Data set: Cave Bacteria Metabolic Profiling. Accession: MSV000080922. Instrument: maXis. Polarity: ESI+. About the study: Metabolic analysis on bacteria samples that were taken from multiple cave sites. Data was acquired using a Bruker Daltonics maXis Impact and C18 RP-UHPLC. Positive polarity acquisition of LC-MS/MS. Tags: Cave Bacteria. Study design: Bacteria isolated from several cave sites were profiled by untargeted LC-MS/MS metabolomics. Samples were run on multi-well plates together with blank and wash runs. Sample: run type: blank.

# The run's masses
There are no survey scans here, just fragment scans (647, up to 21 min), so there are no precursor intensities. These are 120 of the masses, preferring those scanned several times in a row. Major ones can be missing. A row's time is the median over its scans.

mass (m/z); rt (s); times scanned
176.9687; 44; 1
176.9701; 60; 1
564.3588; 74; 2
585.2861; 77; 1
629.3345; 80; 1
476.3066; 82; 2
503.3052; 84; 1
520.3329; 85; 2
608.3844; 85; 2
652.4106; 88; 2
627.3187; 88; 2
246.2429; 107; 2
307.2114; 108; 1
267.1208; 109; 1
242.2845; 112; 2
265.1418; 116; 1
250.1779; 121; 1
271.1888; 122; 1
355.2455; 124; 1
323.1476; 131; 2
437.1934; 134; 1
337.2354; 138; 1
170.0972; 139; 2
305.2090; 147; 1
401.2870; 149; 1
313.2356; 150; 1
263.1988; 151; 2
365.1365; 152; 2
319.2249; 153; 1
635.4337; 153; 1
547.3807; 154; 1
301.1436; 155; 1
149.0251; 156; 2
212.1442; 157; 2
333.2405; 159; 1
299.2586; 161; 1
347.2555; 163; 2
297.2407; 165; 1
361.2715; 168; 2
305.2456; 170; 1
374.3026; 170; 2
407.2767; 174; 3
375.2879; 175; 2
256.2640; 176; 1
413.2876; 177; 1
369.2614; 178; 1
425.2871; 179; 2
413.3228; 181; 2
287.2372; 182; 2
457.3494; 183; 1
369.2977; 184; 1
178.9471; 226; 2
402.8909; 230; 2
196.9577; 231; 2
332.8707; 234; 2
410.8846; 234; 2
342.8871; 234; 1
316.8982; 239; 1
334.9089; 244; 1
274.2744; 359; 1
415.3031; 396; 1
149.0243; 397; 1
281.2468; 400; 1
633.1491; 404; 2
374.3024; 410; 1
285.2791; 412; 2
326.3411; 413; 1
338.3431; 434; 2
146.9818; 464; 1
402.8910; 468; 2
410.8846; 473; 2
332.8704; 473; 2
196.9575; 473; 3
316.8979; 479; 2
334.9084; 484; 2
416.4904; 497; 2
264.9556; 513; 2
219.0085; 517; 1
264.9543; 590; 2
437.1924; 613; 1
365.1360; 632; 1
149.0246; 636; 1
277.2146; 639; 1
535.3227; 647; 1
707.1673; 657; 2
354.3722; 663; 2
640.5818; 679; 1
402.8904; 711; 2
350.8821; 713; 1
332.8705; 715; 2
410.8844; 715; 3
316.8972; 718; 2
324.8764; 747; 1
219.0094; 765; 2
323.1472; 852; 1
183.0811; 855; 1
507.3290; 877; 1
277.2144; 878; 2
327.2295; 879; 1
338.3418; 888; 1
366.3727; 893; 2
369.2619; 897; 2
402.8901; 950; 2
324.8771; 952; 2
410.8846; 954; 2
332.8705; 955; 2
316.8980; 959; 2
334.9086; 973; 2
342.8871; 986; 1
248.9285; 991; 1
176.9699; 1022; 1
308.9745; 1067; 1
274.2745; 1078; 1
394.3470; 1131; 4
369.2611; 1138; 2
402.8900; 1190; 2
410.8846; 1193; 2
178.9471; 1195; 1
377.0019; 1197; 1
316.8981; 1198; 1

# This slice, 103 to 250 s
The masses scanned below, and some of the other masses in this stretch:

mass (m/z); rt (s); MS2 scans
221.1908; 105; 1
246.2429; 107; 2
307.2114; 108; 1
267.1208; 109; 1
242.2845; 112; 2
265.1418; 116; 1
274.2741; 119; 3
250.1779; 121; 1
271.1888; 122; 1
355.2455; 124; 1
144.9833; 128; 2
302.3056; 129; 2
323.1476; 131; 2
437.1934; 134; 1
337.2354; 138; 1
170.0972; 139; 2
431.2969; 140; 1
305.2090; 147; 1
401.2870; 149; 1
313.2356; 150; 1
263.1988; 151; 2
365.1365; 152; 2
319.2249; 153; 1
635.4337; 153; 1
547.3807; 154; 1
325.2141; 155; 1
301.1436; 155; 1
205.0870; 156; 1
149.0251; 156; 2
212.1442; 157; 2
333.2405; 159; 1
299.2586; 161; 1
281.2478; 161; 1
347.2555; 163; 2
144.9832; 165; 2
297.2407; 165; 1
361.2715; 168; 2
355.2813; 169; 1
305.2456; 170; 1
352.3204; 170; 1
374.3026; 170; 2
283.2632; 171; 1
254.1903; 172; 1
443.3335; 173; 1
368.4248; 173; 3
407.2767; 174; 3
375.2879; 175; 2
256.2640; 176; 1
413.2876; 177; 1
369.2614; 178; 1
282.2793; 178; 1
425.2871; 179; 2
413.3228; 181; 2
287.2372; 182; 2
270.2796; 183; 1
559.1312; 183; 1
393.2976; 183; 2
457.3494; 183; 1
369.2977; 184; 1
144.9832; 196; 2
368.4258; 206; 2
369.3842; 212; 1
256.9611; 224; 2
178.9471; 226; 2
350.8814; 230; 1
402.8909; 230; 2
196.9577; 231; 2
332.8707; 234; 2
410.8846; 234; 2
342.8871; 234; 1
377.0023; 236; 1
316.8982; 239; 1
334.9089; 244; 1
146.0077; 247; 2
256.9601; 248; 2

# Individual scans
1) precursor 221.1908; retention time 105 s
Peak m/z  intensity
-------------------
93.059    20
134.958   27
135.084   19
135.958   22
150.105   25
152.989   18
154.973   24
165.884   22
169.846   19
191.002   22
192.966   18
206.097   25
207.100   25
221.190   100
Best ion formula, uncertain: C15H25O+. This scan alone may not settle the call. Some main peaks are unassigned, so the spectrum may be mixed.

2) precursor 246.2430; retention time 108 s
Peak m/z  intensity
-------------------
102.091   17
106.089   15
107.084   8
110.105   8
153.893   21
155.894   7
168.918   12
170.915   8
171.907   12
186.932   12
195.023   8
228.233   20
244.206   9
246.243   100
Best ion formula, uncertain: C14H32NO2+.

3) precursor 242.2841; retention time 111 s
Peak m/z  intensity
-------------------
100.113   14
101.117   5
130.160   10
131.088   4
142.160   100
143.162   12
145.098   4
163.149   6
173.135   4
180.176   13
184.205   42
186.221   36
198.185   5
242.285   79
Best structure, with high confidence: Tetrabutylammonium, CCCC[N+](CCCC)(CCCC)CCCC (C16H36N, [M]+). Estimated probability 0.92.
Possible structures for C16H36N [M]+ (probability):
- Tetrabutylammonium, CCCC[N+](CCCC)(CCCC)CCCC: 0.92
- other: 0.08
Peak formulas, by exact mass:
- 242.285 = C16H36N+ (precursor)
- 186.221 = C12H28N+ (loss of C4H8)
- 184.205 = C12H26N+ (loss of C4H10)
- 142.160 = C9H20N+
- 130.160 = C8H20N+
- 100.113 = C6H14N+

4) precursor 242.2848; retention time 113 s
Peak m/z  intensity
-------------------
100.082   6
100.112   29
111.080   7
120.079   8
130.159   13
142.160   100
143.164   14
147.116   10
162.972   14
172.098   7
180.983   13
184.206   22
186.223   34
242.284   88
[M]+ of C16H36N, probably Tetrabutylammonium, CCCC[N+](CCCC)(CCCC)CCCC. Estimated probability 0.90.
Possible structures for C16H36N [M]+ (probability):
- Tetrabutylammonium, CCCC[N+](CCCC)(CCCC)CCCC: 0.90
- other: 0.10
Peak formulas, by exact mass:
- 242.284 = C16H36N+ (precursor)
- 186.223 = C12H28N+ (loss of C4H8)
- 184.206 = C12H26N+ (loss of C4H10)
- 142.160 = C9H20N+
- 130.159 = C8H20N+
- 100.112 = C6H14N+

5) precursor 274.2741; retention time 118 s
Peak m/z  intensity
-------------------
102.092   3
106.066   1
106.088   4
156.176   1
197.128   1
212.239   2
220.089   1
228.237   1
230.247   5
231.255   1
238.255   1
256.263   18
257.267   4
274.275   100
Tentatively Lauryldiethanolamine, CCCCCCCCCCCCN(CCO)CCO or a related isomer (C16H35NO2, [M+H]+). Estimated probability 0.65.
Possible structures (probability):
- Lauryldiethanolamine, CCCCCCCCCCCCN(CCO)CCO as [M+H]+: 0.32
- Palmitic acid, CCCCCCCCCCCCCCCC(=O)O as [M+NH4]+: 0.03
- other: 0.65
Peak formulas, by exact mass:
- 274.275 = C16H36NO2+ (precursor)
- 256.263 = C16H34NO+ (loss of H2O)
- 230.247 = C14H32NO+ (loss of C2H4O)
- 212.239 = C14H30N+ (loss of C2H6O2)
- 156.176 = C10H22N+
- 106.088 = C4H12NO2+
- 102.092 = C5H12NO+

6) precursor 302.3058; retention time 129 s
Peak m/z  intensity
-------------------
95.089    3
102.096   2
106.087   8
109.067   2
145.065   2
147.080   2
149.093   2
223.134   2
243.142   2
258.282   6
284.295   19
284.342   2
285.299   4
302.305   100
Best ion formula, uncertain: C18H40NO2+. Estimated probability 0.89.
Peak formulas, by exact mass:
- 302.305 = C18H40NO2+ (precursor)
- 284.295 = C18H38NO+ (loss of H2O)
- 258.282 = C16H36NO+ (loss of C2H4O)
- 106.087 = C4H12NO2+

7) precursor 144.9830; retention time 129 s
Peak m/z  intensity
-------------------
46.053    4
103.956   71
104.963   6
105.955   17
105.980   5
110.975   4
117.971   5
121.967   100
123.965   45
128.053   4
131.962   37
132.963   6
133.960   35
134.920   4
Reads as inorganic or metal-containing ion. Estimated probability 0.80.

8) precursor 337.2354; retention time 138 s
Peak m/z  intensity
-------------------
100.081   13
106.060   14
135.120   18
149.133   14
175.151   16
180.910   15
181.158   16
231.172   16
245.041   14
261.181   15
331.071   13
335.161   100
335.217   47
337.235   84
No annotation.

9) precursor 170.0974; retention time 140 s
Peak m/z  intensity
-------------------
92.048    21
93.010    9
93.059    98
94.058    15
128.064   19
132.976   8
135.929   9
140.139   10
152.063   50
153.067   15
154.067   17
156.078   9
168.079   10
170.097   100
Ranked ion formulas (unconfirmed): C12H12N+, score 0.93. The first would be C12H11N as [M+H]+.

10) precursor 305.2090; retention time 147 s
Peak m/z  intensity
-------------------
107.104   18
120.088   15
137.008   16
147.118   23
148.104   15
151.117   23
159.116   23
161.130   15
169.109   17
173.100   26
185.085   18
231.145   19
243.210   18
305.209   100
Best ion formula, uncertain: C19H29O3+. The call may need more than this one scan. Some main peaks are unassigned, so the spectrum may be mixed.

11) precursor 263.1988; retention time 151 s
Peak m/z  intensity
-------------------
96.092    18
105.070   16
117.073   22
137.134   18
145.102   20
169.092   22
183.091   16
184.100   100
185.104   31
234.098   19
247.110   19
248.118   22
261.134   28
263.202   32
No annotation.

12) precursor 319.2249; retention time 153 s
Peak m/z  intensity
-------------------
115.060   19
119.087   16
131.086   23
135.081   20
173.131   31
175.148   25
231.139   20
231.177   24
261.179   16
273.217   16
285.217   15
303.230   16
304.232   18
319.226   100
Best ion formula, uncertain: C20H31O3+.

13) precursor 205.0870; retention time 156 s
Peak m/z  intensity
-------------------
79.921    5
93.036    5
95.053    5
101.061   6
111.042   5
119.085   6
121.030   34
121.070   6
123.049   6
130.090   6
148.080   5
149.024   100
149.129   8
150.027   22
Likely formula C12H12O3 ([M+H]+, ion C12H13O3+). Estimated probability 0.72.
Peak formulas, by exact mass:
- 149.024 = C8H5O3+ (loss of C4H8)
- 121.030 = C7H5O2+ (loss of C5H8O)
- 119.085 = C9H11+ (loss of C3H2O3)
- 101.061 = C5H9O2+

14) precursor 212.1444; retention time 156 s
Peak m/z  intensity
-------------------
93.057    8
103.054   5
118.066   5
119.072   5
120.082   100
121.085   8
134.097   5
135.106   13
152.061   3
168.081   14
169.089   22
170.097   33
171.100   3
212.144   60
[M+H]+ of C15H17N; best candidate, uncertain: N-phenyl-4-propan-2-ylaniline, CC(C)c1ccc(Nc2ccccc2)cc1. Estimated probability 0.66.
Possible structures for C15H17N [M+H]+ (probability):
- N-phenyl-4-propan-2-ylaniline, CC(C)c1ccc(Nc2ccccc2)cc1: 0.66
- other: 0.34
Peak formulas, by exact mass:
- 212.144 = C15H18N+ (precursor)
- 170.097 = C12H12N+ (loss of C3H6)
- 168.081 = C12H10N+ (loss of C3H8)
- 134.097 = C9H12N+ (loss of C6H6)
- 120.082 = C8H10N+ (loss of C7H8)
- 118.066 = C8H8N+ (loss of C7H10)
- 103.054 = C8H7+

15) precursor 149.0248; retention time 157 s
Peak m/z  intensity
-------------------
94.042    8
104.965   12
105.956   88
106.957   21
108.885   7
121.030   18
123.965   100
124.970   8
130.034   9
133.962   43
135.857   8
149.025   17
Reads as inorganic or metal-containing ion. Estimated probability 0.80.

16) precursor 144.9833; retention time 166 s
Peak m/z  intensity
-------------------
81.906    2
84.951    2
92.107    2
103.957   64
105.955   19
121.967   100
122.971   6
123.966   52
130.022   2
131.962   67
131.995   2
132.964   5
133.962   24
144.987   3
Reads as inorganic or metal-containing ion. Estimated probability 0.80.

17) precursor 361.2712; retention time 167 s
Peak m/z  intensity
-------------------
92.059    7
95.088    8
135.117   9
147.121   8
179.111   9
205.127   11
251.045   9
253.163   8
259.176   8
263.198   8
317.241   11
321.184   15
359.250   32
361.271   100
Not annotated.

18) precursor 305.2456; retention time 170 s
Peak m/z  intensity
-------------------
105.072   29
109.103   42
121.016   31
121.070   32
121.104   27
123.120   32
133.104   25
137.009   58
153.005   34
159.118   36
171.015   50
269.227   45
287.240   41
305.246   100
Best ion formula, uncertain: C20H33O2+. Some main peaks are unassigned, so the spectrum may be mixed.

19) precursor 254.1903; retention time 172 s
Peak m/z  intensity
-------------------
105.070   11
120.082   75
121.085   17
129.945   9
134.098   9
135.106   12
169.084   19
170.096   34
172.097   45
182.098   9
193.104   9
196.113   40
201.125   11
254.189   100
Best ion formula, uncertain: C18H24N+. Estimated probability 0.61.
Peak formulas, by exact mass:
- 254.189 = C18H24N+ (precursor)
- 196.113 = C14H14N+ (loss of C4H10)
- 182.098 = C13H12N+ (loss of C5H12)
- 170.096 = C12H12N+ (loss of C6H12)
- 134.098 = C9H12N+
- 120.082 = C8H10N+
- 105.070 = C8H9+

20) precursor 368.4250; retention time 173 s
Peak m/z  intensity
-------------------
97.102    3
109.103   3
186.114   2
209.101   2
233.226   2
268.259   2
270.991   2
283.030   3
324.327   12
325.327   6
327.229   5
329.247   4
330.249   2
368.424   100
No annotation.

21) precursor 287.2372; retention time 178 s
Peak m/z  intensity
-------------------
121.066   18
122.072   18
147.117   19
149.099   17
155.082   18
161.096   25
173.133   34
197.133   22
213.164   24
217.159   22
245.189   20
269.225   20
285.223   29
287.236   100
Likely formula C20H30O ([M+H]+, ion C20H31O+). Estimated probability 0.84.
Possible structures for C20H30O [M+H]+ (probability):
- 11-oxomiltiradiene, CC(C)C1=CC(=O)C2=C(CCC3C(C)(C)CCCC23C)C1: 0.07
- Ferruginol, CC(C)c1cc2c(cc1O)C1(C)CCCC(C)(C)C1CC2: 0.05
- other: 0.88
Peak formulas, by exact mass:
- 287.236 = C20H31O+ (precursor)
- 269.225 = C20H29+ (loss of H2O)
- 245.189 = C17H25O+ (loss of C3H6)
- 217.159 = C15H21O+ (loss of C5H10)
- 213.164 = C16H21+ (loss of C4H10O)
- 173.133 = C13H17+
- 161.096 = C11H13O+
- 147.117 = C11H15+
- 121.066 = C8H9O+

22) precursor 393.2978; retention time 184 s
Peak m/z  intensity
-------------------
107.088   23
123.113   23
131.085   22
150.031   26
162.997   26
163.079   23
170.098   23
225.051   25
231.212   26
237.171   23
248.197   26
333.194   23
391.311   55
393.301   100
Best ion formula, uncertain: C22H42NaO4+. This scan alone may not settle the call.

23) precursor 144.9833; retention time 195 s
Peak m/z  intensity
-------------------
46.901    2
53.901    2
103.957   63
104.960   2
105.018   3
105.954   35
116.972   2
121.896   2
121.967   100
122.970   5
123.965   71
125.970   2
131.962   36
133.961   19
Reads as inorganic or metal-containing ion. Estimated probability 0.80.

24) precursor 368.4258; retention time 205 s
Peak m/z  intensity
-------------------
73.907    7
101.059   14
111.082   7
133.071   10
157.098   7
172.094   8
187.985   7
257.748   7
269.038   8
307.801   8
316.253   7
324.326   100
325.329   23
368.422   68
Unknown.

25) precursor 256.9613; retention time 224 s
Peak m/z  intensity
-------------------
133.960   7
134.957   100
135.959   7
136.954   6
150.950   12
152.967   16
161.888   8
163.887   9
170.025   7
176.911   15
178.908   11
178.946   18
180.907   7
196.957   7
Reads as inorganic or metal-containing ion. Estimated probability 0.80.

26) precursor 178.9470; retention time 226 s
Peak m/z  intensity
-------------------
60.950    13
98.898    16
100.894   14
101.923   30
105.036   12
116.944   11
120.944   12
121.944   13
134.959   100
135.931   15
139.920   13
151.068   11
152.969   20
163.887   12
Unassigned.

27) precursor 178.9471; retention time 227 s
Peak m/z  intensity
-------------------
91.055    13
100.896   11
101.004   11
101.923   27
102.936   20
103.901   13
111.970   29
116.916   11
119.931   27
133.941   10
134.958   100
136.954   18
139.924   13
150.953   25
Neutral losses: CO to 150.953, CO2 to 134.958.

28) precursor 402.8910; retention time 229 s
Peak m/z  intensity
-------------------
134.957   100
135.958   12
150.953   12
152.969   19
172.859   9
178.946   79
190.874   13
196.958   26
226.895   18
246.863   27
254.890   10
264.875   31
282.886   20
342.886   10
Reads as inorganic or metal-containing ion. Estimated probability 0.80.

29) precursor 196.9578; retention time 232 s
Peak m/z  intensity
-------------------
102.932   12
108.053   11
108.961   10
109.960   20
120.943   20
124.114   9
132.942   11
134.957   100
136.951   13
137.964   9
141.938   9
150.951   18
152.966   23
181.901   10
Neutral losses: CH2O2 to 150.951, CH2O2 + H2O to 132.942. Ranked ion formulas (unconfirmed): C4H5O5S2+, score 0.10.

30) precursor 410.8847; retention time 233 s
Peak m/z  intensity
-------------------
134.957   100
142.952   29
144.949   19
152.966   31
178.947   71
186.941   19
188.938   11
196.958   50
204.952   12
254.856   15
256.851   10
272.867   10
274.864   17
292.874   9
Reads as inorganic or metal-containing ion. Estimated probability 0.80.

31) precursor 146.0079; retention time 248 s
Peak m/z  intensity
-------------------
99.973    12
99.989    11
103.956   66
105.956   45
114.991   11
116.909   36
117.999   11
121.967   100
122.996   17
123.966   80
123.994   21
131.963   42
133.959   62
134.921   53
Reads as inorganic or metal-containing ion. This scan alone may not settle the call. Estimated probability 0.78.

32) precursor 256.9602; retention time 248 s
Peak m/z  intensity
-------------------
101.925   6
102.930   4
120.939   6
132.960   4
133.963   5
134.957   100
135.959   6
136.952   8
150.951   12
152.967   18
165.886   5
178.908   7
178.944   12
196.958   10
Reads as inorganic or metal-containing ion. Estimated probability 0.80.

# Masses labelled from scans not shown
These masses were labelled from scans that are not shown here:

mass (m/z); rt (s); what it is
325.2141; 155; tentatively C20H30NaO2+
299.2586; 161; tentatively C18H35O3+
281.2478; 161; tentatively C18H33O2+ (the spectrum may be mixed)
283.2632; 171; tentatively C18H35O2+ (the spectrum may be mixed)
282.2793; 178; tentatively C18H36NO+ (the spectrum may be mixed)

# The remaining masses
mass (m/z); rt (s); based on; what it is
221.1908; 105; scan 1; tentatively C15H25O+ (the spectrum may be mixed)
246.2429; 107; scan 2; tentatively C14H32NO2+
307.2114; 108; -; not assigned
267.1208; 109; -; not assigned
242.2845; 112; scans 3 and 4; Tetrabutylammonium, C16H36N [M]+, usually a lab contaminant
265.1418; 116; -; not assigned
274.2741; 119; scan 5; tentatively Lauryldiethanolamine or an isomer, C16H35NO2 [M+H]+, usually a lab contaminant
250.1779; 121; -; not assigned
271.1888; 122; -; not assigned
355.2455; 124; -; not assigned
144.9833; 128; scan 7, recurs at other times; probably an inorganic or metal-containing ion (perhaps background, or a peak's tail)
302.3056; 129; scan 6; tentatively C18H40NO2+
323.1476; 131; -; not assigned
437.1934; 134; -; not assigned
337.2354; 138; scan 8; not assigned
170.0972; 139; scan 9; not assigned
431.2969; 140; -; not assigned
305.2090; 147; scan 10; tentatively C19H29O3+ (the spectrum may be mixed)
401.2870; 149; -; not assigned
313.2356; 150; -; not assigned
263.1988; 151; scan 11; not assigned
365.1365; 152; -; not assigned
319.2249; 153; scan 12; tentatively C20H31O3+
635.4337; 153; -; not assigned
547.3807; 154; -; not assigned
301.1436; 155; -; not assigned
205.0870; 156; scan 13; probably C12H12O3 [M+H]+
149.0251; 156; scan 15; probably an inorganic or metal-containing ion
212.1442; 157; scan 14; tentatively N-phenyl-4-propan-2-ylaniline, C15H17N [M+H]+, usually a lab contaminant
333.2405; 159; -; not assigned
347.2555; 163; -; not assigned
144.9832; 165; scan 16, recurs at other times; probably an inorganic or metal-containing ion (perhaps background, or a peak's tail)
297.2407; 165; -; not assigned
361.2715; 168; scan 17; not assigned
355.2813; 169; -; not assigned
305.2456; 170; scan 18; tentatively C20H33O2+ (the spectrum may be mixed)
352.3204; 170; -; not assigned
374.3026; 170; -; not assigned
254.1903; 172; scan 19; tentatively C18H24N+
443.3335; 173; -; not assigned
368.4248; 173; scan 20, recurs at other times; not assigned (perhaps background, or a peak's tail)
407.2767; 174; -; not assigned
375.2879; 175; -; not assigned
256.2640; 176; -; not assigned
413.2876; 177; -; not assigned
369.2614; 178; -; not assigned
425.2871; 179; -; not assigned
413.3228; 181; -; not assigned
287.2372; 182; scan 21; probably C20H30O [M+H]+
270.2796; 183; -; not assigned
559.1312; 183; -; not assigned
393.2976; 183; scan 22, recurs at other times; tentatively C22H42NaO4+ (perhaps background, or a peak's tail)
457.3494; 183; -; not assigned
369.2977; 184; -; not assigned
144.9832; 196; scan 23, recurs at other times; probably an inorganic or metal-containing ion (perhaps background, or a peak's tail)
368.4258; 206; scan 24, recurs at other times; not assigned (perhaps background, or a peak's tail)
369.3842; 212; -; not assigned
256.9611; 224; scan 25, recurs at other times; probably an inorganic or metal-containing ion (perhaps background, or a peak's tail)
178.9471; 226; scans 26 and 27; not assigned
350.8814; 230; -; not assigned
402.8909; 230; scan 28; probably an inorganic or metal-containing ion
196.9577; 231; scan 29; not assigned
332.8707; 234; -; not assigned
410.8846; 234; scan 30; probably an inorganic or metal-containing ion
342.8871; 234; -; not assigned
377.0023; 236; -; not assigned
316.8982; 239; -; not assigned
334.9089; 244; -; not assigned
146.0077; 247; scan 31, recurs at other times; probably an inorganic or metal-containing ion (perhaps background, or a peak's tail)
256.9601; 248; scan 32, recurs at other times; probably an inorganic or metal-containing ion (perhaps background, or a peak's tail)